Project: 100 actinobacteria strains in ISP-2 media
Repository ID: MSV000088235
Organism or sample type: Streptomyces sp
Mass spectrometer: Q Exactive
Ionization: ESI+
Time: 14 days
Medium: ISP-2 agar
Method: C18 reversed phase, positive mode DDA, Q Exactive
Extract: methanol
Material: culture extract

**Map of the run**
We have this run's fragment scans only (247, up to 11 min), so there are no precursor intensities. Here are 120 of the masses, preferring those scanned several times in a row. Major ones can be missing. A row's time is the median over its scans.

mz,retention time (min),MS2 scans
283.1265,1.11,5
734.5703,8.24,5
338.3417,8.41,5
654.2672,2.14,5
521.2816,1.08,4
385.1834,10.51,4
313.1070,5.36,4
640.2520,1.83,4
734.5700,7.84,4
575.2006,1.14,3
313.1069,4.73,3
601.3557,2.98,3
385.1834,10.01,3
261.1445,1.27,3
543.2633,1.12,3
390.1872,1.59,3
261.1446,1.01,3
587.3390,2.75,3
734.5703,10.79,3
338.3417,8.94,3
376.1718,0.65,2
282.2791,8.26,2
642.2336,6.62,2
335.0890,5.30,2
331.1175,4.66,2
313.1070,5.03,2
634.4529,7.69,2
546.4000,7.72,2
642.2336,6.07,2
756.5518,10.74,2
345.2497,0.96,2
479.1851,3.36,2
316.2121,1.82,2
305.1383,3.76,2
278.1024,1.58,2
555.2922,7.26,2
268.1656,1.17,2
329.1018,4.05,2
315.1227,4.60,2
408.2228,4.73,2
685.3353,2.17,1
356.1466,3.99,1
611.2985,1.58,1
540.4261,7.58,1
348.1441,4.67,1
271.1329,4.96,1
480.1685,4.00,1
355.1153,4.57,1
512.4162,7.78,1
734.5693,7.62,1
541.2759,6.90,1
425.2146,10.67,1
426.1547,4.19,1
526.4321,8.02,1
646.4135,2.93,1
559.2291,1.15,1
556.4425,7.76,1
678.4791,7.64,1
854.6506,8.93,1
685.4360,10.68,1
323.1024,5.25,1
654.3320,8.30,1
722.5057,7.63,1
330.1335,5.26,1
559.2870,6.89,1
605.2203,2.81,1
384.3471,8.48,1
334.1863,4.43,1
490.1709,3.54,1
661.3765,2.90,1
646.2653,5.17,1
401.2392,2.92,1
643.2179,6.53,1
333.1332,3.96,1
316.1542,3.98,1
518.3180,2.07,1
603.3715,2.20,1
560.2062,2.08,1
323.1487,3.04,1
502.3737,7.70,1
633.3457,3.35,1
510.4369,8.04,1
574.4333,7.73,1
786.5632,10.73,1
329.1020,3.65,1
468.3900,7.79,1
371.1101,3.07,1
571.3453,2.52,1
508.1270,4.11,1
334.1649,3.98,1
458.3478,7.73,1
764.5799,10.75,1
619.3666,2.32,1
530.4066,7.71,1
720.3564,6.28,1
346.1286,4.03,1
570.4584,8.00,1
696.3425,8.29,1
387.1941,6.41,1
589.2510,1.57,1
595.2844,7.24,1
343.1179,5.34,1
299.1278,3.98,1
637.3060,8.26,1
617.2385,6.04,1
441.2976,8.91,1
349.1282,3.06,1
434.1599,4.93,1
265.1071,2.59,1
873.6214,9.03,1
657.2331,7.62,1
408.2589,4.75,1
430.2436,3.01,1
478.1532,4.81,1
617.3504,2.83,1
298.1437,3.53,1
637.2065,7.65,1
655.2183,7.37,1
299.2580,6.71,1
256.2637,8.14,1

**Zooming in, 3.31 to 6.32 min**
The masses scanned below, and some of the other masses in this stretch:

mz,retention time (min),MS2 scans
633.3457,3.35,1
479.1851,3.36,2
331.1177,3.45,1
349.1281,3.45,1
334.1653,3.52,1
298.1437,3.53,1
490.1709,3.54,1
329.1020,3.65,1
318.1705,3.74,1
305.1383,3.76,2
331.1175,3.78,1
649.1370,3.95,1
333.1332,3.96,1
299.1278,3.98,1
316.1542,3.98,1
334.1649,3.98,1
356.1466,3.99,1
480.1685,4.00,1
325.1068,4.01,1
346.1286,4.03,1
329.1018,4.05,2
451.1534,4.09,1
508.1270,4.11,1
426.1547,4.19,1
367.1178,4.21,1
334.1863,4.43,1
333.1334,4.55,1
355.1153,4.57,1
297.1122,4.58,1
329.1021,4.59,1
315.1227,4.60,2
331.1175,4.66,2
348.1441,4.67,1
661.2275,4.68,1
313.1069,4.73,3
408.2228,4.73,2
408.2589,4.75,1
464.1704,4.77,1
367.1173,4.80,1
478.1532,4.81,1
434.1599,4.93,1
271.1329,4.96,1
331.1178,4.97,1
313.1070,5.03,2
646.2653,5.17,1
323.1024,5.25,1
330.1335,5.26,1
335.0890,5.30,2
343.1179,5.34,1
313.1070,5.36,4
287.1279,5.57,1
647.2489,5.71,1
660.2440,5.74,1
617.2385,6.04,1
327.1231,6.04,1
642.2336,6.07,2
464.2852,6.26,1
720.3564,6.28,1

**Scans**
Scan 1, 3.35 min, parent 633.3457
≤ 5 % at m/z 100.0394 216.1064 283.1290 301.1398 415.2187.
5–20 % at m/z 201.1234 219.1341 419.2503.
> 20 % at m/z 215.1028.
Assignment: Likely formula C27H48N6O11 ([M+H]+, ion C27H49N6O11+). Class: Fatty Acyls.
Possible structures for C27H48N6O11 [M+H]+ (probability): O=C(O)CCC(=O)NCCCCCN(O)C(=O)CCC(=O)NCCCCCN(O)C(=O)CCC(=O)NCCCCC[N+](=O)[O-] (in silico) 0.14; CC(=O)N(O)CCCNC(=O)CCC(=O)N(O)CCCCCNC(=O)CCC(=O)N(O)CCCCCNC(=O)CCC(=O)O (in silico) 0.03; not listed 0.83
Fragment ions: m/z 201.1234 C9H17N2O3+; m/z 419.2503 C18H35N4O7+

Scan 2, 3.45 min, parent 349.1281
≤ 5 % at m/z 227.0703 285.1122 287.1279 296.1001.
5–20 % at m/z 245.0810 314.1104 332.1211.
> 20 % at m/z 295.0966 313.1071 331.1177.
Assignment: Likely formula C18H20O7 ([M+H]+, ion C18H21O7+).
Possible structures for C18H20O7 [M+H]+ (probability): 15-O-desmethyl-(5Z)-7-oxozeaenol, CC1CC=CC(=O)C(O)C(O)CC=Cc2cc(O)cc(O)c2C(=O)O1 0.19; not listed 0.81
Fragment ions: m/z 245.0810 C14H13O4+; m/z 295.0966 C18H15O4+; m/z 313.1071 C18H17O5+; m/z 331.1177 C18H19O6+

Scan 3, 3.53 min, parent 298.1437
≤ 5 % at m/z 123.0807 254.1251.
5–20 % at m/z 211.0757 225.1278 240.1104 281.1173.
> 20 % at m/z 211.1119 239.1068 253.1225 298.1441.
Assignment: The ion is C18H20NO3+.
Fragment ions: m/z 123.0807 C8H11O+; m/z 211.0757 C14H11O2+; m/z 211.1119 C15H15O+; m/z 225.1278 C16H17O+; m/z 239.1068 C16H15O2+; m/z 253.1225 C17H17O2+; m/z 281.1173 C18H17O3+; m/z 298.1441 C18H20NO3+ (precursor)

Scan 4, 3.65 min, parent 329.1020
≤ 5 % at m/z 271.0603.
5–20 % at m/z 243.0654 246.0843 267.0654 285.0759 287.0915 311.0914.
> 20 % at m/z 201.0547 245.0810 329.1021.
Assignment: Likely formula C18H16O6 ([M+H]+, ion C18H17O6+).
Possible structures for C18H16O6 [M+H]+ (probability): CC(O)Cc1cc(=O)c2c(Cc3cc(O)cc(=O)o3)cccc2o1 (in silico) 0.19; not listed 0.81
Fragment ions: m/z 201.0547 C12H9O3+; m/z 243.0654 C14H11O4+; m/z 245.0810 C14H13O4+; m/z 267.0654 C16H11O4+; m/z 271.0603 C15H11O5+; m/z 285.0759 C16H13O5+; m/z 287.0915 C16H15O5+; m/z 311.0914 C18H15O5+; m/z 329.1021 C18H17O6+ (precursor)

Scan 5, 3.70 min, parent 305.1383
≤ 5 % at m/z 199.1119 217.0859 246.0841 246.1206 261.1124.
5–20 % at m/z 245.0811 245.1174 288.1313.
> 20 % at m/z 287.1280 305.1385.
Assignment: Likely formula C17H20O5 ([M+H]+, ion C17H21O5+).
Fragment ions: m/z 217.0859 C13H13O3+; m/z 245.0811 C14H13O4+; m/z 245.1174 C15H17O3+; m/z 261.1124 C15H17O4+; m/z 287.1280 C17H19O4+; m/z 305.1385 C17H21O5+ (precursor)

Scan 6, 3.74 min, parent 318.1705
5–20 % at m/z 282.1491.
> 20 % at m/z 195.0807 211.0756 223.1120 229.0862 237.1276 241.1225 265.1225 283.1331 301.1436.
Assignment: Ion formula probably C18H24NO4+.
Fragment ions: m/z 223.1120 C16H15O+; m/z 229.0862 C14H13O3+; m/z 237.1276 C17H17O+; m/z 241.1225 C16H17O2+; m/z 265.1225 C18H17O2+; m/z 282.1491 C18H20NO2+; m/z 283.1331 C18H19O3+; m/z 301.1436 C18H21O4+

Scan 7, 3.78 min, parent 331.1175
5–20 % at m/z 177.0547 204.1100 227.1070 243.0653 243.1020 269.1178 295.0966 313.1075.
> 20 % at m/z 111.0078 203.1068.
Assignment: Likely formula C18H18O6 ([M+H]+, ion C18H19O6+).
Possible structures for C18H18O6 [M+H]+ (probability): CCCC1(O)CC(=O)c2c(Cc3cc(O)cc(=O)o3)cccc2O1 0.31; Phaeochromycin B, CCCc1cc(O)c2c(c1-c1cc(O)cc(=O)o1)CC(O)CC2=O 0.19; not listed 0.50
Fragment ions: m/z 111.0078 C5H3O3+; m/z 177.0547 C10H9O3+; m/z 203.1068 C13H15O2+; m/z 227.1070 C15H15O2+; m/z 243.0653 C14H11O4+; m/z 243.1020 C15H15O3+; m/z 269.1178 C17H17O3+; m/z 295.0966 C18H15O4+; m/z 313.1075 C18H17O5+

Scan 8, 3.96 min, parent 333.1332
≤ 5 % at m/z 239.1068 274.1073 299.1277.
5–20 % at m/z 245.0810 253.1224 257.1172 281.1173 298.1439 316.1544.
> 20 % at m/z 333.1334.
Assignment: Ion formula probably C18H21O6+.
Fragment ions: m/z 239.1068 C16H15O2+; m/z 245.0810 C14H13O4+; m/z 253.1224 C17H17O2+; m/z 257.1172 C16H17O3+; m/z 333.1334 C18H21O6+ (precursor)

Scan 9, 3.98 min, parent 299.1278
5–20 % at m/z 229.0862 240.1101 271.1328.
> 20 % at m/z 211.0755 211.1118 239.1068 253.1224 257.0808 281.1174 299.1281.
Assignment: The ion is C18H19O4+.
Fragment ions: m/z 211.0755 C14H11O2+; m/z 211.1118 C15H15O+; m/z 229.0862 C14H13O3+; m/z 239.1068 C16H15O2+; m/z 253.1224 C17H17O2+; m/z 257.0808 C15H13O4+; m/z 271.1328 C17H19O3+; m/z 281.1174 C18H17O3+; m/z 299.1281 C18H19O4+ (precursor)

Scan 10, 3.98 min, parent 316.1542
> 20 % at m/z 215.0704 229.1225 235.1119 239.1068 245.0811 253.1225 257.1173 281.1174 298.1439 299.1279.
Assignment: The ion is C18H22NO4+.
Fragment ions: m/z 215.0704 C13H11O3+; m/z 229.1225 C15H17O2+; m/z 235.1119 C17H15O+; m/z 239.1068 C16H15O2+; m/z 245.0811 C14H13O4+; m/z 253.1225 C17H17O2+; m/z 257.1173 C16H17O3+; m/z 281.1174 C18H17O3+; m/z 298.1439 C18H20NO3+; m/z 299.1279 C18H19O4+

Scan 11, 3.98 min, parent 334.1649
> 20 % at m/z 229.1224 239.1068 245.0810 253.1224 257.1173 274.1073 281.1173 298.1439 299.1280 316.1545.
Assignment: The ion is C18H24NO5+.
Fragment ions: m/z 229.1224 C15H17O2+; m/z 239.1068 C16H15O2+; m/z 245.0810 C14H13O4+; m/z 253.1224 C17H17O2+; m/z 257.1173 C16H17O3+; m/z 274.1073 C15H16NO4+; m/z 281.1173 C18H17O3+; m/z 298.1439 C18H20NO3+; m/z 299.1280 C18H19O4+; m/z 316.1545 C18H22NO4+

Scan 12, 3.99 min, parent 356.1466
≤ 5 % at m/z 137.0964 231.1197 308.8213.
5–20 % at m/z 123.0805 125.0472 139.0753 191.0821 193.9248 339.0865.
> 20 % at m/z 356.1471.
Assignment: Ion formula probably C18H23NNaO5+. Another ion of the same compound would help confirm this.

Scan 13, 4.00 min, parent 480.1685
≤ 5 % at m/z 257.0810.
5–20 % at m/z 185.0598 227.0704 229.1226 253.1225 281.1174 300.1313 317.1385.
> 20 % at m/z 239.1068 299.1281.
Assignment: Ion formula probably C23H30NO8S+.
Fragment ions: m/z 185.0598 C12H9O2+; m/z 227.0704 C14H11O3+; m/z 229.1226 C15H17O2+; m/z 239.1068 C16H15O2+; m/z 253.1225 C17H17O2+; m/z 257.0810 C15H13O4+; m/z 281.1174 C18H17O3+; m/z 299.1281 C18H19O4+; m/z 317.1385 C18H21O5+

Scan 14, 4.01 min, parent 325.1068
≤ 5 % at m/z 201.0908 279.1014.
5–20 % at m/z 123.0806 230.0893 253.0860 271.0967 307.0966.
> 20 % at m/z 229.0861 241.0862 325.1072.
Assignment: The ion is C19H17O5+.
Fragment ions: m/z 123.0806 C8H11O+; m/z 201.0908 C13H13O2+; m/z 229.0861 C14H13O3+; m/z 241.0862 C15H13O3+; m/z 253.0860 C16H13O3+; m/z 271.0967 C16H15O4+; m/z 279.1014 C18H15O3+; m/z 307.0966 C19H15O4+; m/z 325.1072 C19H17O5+ (precursor)

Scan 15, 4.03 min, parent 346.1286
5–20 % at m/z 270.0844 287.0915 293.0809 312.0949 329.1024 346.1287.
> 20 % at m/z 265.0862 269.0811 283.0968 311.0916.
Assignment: The ion is C18H20NO6+.
Fragment ions: m/z 265.0862 C17H13O3+; m/z 269.0811 C16H13O4+; m/z 283.0968 C17H15O4+; m/z 287.0915 C16H15O5+; m/z 293.0809 C18H13O4+; m/z 311.0916 C18H15O5+; m/z 329.1024 C18H17O6+; m/z 346.1287 C18H20NO6+ (precursor)

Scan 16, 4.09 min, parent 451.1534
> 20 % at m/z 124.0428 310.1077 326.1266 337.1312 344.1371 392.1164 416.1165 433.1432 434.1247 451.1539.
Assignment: Likely formula C21H26N2O7S ([M+H]+, ion C21H27N2O7S+).
Fragment ions: m/z 124.0428 C3H10NO2S+; m/z 310.1077 C18H16NO4+; m/z 344.1371 C18H20N2O5+•; m/z 392.1164 C19H22NO6S+; m/z 416.1165 C21H22NO6S+; m/z 433.1432 C21H25N2O6S+; m/z 434.1247 C21H24NO7S+; m/z 451.1539 C21H27N2O7S+ (precursor)

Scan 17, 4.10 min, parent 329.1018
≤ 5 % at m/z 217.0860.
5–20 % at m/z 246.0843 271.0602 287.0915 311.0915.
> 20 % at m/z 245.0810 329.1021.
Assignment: Likely formula C18H16O6 ([M+H]+, ion C18H17O6+).
Fragment ions: m/z 245.0810 C14H13O4+; m/z 271.0602 C15H11O5+; m/z 287.0915 C16H15O5+; m/z 311.0915 C18H15O5+; m/z 329.1021 C18H17O6+ (precursor)

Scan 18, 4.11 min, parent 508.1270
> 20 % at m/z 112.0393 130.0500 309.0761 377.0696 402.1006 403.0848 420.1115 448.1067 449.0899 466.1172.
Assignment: Likely formula C23H25NO10S ([M+H]+, ion C23H26NO10S+).
Fragment ions: m/z 112.0393 C5H6NO2+; m/z 130.0500 C5H8NO3+; m/z 309.0761 C18H13O5+; m/z 377.0696 C18H17O7S+; m/z 402.1006 C20H20NO6S+; m/z 403.0848 C20H19O7S+; m/z 420.1115 C20H22NO7S+; m/z 448.1067 C21H22NO8S+; m/z 449.0899 C21H21O9S+; m/z 466.1172 C21H24NO9S+

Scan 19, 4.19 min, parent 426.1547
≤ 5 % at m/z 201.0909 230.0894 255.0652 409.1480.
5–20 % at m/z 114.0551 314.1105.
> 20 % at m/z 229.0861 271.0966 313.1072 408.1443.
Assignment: Ion formula probably C23H24NO7+.
Fragment ions: m/z 114.0551 C5H8NO2+; m/z 229.0861 C14H13O3+; m/z 255.0652 C15H11O4+; m/z 271.0966 C16H15O4+; m/z 313.1072 C18H17O5+; m/z 408.1443 C23H22NO6+

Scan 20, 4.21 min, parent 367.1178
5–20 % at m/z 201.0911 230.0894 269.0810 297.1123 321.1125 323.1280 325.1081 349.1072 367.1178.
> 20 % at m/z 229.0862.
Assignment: The ion is C21H19O6+.
Fragment ions: m/z 201.0911 C13H13O2+; m/z 229.0862 C14H13O3+; m/z 269.0810 C16H13O4+; m/z 297.1123 C18H17O4+; m/z 321.1125 C20H17O4+; m/z 323.1280 C20H19O4+; m/z 325.1081 C19H17O5+; m/z 349.1072 C21H17O5+; m/z 367.1178 C21H19O6+ (precursor)

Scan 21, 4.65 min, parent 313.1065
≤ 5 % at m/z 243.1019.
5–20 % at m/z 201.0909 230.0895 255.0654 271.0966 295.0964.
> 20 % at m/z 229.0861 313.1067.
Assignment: Likely formula C18H16O5 ([M+H]+, ion C18H17O5+).
Possible structures for C18H16O5 [M+H]+ (probability): Phaeochromycin C, CCCc1cc(=O)c2c(Cc3cc(O)cc(=O)o3)cccc2o1 0.26; Phaeochromycin A, CCCc1cc(O)c2c(O)cccc2c1-c1cc(O)cc(=O)o1 0.25; 2,6-diacetyl-8,9b-dimethyldibenzofuran-1,3-dione, CC(=O)c1cc(C)cc2c1OC1=CC(=O)C(C(C)=O)C(=O)C12C 0.05; not listed 0.44
Fragment ions: m/z 201.0909 C13H13O2+; m/z 229.0861 C14H13O3+; m/z 255.0654 C15H11O4+; m/z 271.0966 C16H15O4+; m/z 295.0964 C18H15O4+; m/z 313.1067 C18H17O5+ (precursor)

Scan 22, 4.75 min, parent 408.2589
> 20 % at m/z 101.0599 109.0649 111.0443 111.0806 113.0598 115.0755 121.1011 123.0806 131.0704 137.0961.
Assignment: Likely formula C19H34O8 ([M+NH4]+, ion C19H38NO8+).
Fragment ions: m/z 101.0599 C5H9O2+; m/z 109.0649 C7H9O+; m/z 111.0443 C6H7O2+; m/z 111.0806 C7H11O+; m/z 113.0598 C6H9O2+; m/z 115.0755 C6H11O2+; m/z 121.1011 C9H13+; m/z 123.0806 C8H11O+; m/z 131.0704 C6H11O3+; m/z 137.0961 C9H13O+

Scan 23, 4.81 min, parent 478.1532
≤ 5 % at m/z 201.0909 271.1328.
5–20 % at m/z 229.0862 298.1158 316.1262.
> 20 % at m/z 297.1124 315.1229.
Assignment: Ion formula probably C23H28NO8S+.
Fragment ions: m/z 229.0862 C14H13O3+; m/z 297.1124 C18H17O4+; m/z 315.1229 C18H19O5+

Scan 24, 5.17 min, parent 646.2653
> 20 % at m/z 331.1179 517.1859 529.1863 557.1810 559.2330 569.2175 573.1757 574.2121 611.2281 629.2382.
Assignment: Ion formula probably C36H40NO10+.
Fragment ions: m/z 331.1179 C18H19O6+; m/z 517.1859 C30H29O8+; m/z 529.1863 C31H29O8+; m/z 557.1810 C32H29O9+; m/z 559.2330 C33H35O8+; m/z 569.2175 C34H33O8+; m/z 573.1757 C32H29O10+; m/z 611.2281 C36H35O9+; m/z 629.2382 C36H37O10+

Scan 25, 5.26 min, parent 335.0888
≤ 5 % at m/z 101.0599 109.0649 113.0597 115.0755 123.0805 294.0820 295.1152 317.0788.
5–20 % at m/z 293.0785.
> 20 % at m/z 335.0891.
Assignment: Likely formula C18H16O5 ([M+Na]+, ion C18H16NaO5+).
Fragment ions: m/z 101.0599 C5H9O2+; m/z 109.0649 C7H9O+; m/z 113.0597 C6H9O2+; m/z 115.0755 C6H11O2+; m/z 123.0805 C8H11O+; m/z 293.0785 C16H14NaO4+; m/z 317.0788 C18H14NaO4+; m/z 335.0891 C18H16NaO5+ (precursor)

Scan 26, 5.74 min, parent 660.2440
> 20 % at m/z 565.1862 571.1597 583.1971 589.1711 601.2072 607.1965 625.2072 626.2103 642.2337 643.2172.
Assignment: Ion formula probably C36H38NO11+.
Fragment ions: m/z 565.1862 C34H29O8+; m/z 571.1597 C32H27O10+; m/z 583.1971 C34H31O9+; m/z 589.1711 C32H29O11+; m/z 601.2072 C34H33O10+; m/z 607.1965 C36H31O9+; m/z 625.2072 C36H33O10+; m/z 642.2337 C36H36NO10+; m/z 643.2172 C36H35O11+

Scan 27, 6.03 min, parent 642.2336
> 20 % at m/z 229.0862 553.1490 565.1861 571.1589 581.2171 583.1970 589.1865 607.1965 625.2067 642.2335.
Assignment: Losses from the precursor: NH3 to 625.2067, H2O + NH3 to 607.1965. Ranked ion formulas (unconfirmed): C36H36NO10+, score 0.80; C29H41NO13P+, score 0.16. Assuming C36H36NO10+: assigned ions: 625.2067 C36H33O10+, 607.1965 C36H31O9+, 589.1865 C36H29O8+, 583.1970 C34H31O9+, 581.2171 C35H33O8+, 571.1589 C32H27O10+, 565.1861 C34H29O8+, 553.1490 C32H25O9+, 229.0862 C14H13O3+. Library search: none.

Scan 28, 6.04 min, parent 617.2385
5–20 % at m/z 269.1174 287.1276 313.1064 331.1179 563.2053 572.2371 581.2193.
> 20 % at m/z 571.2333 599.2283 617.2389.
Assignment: Likely formula C35H36O10 ([M+H]+, ion C35H37O10+).
Fragment ions: m/z 269.1174 C17H17O3+; m/z 287.1276 C17H19O4+; m/z 313.1064 C18H17O5+; m/z 331.1179 C18H19O6+; m/z 563.2053 C35H31O7+; m/z 571.2333 C34H35O8+; m/z 581.2193 C35H33O8+; m/z 599.2283 C35H35O9+; m/z 617.2389 C35H37O10+ (precursor)

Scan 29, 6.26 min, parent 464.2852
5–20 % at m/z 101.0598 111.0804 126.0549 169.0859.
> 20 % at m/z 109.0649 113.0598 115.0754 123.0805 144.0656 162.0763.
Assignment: Ranked ion formulas (unconfirmed): C22H42NO9+, score 0.71. If right, neutral C22H38O9, [M+NH4]+. Assuming C22H42NO9+: peaks explained: 169.0859 C9H13O3+, 162.0763 C6H12NO4+, 123.0805 C8H11O+, 115.0754 C6H11O2+, 113.0598 C6H9O2+, 111.0804 C7H11O+, 109.0649 C7H9O+, 101.0598 C5H9O2+. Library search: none.

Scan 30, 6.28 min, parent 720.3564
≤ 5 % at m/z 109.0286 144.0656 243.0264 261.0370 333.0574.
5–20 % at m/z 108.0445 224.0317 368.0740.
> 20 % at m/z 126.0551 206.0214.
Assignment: Fragments with one fitting formula: 126.0551 C6H8NO2+, 108.0445 C6H6NO+. Ranked ion formulas (unconfirmed): C30H59NO16P+, score 0.23. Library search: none.

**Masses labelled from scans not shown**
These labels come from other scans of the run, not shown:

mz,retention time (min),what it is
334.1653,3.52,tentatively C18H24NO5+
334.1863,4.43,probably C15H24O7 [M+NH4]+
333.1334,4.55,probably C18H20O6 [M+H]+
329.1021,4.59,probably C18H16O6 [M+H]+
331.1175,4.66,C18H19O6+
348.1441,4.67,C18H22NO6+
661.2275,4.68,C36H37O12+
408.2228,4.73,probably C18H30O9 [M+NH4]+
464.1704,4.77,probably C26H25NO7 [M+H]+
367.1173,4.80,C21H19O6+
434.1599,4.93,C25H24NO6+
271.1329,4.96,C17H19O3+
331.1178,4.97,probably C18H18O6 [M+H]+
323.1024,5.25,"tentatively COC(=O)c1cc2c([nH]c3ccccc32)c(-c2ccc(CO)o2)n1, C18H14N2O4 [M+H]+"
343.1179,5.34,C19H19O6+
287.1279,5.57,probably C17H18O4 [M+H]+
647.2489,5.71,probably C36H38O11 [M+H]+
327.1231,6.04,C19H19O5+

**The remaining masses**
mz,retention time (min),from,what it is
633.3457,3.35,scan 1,probably C27H48N6O11 [M+H]+
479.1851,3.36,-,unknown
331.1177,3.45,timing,probably [M+H-H2O]+ of the molecule that gives 349.1281 (C18H20O7)
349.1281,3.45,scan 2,probably C18H20O7 [M+H]+
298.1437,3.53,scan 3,C18H20NO3+
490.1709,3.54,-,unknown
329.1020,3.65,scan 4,probably C18H16O6 [M+H]+
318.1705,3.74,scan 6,tentatively C18H24NO4+
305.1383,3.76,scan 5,probably C17H20O5 [M+H]+
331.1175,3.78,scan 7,probably C18H18O6 [M+H]+
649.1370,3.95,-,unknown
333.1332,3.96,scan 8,tentatively C18H21O6+
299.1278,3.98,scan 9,C18H19O4+
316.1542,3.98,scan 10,C18H22NO4+
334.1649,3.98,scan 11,C18H24NO5+
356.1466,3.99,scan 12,tentatively C18H23NNaO5+
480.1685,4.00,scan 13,tentatively C23H30NO8S+
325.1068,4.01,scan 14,C19H17O5+
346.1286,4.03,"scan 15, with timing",probably [M+NH4]+ of the molecule that gives 329.1018 (C18H16O6)
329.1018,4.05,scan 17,probably C18H16O6 [M+H]+
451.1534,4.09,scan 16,probably C21H26N2O7S [M+H]+
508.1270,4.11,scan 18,probably C23H25NO10S [M+H]+
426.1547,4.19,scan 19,tentatively C23H24NO7+
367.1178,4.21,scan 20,C21H19O6+
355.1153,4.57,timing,probably [M+Na]+ of the molecule that gives 333.1334 (C18H20O6)
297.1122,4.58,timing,probably [M+H-2H2O]+ of the molecule that gives 333.1334 (C18H20O6)
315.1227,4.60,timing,probably [M+H-H2O]+ of the molecule that gives 333.1334 (C18H20O6)
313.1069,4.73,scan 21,probably C18H16O5 [M+H]+
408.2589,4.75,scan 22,probably C19H34O8 [M+NH4]+
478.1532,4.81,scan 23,tentatively C23H28NO8S+
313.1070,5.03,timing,probably [M+H-H2O]+ of the molecule that gives 331.1178 (C18H18O6)
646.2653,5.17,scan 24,tentatively C36H40NO10+
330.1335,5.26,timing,probably [M+NH4]+ of the molecule that gives 335.0890 (C18H16O5)
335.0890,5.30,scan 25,probably C18H16O5 [M+Na]+
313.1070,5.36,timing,probably [M+H]+ of the molecule that gives 335.0890 (C18H16O5)
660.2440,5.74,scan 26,tentatively C36H38NO11+
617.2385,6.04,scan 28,probably C35H36O10 [M+H]+
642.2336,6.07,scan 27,unknown
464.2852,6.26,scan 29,unknown
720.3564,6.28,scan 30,unknown

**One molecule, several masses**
- At 3.45 min, 2 masses probably come from one molecule, C18H20O7: 349.1281 [M+H]+ and 331.1177 [M+H-H2O]+.
- At 4.05 min, 2 masses probably come from one molecule, C18H16O6: 329.1018 [M+H]+ and 346.1286 [M+NH4]+.
- At 4.55 min, 4 masses probably come from one molecule, C18H20O6: 333.1334 [M+H]+, 355.1153 [M+Na]+, 315.1227 [M+H-H2O]+ and 297.1122 [M+H-2H2O]+.
- At 4.97 min, 2 masses probably come from one molecule, C18H18O6: 331.1178 [M+H]+ and 313.1070 [M+H-H2O]+.
- At 5.30 min, 3 masses probably come from one molecule, C18H16O5: 335.0890 [M+Na]+, 313.1070 [M+H]+ and 330.1335 [M+NH4]+.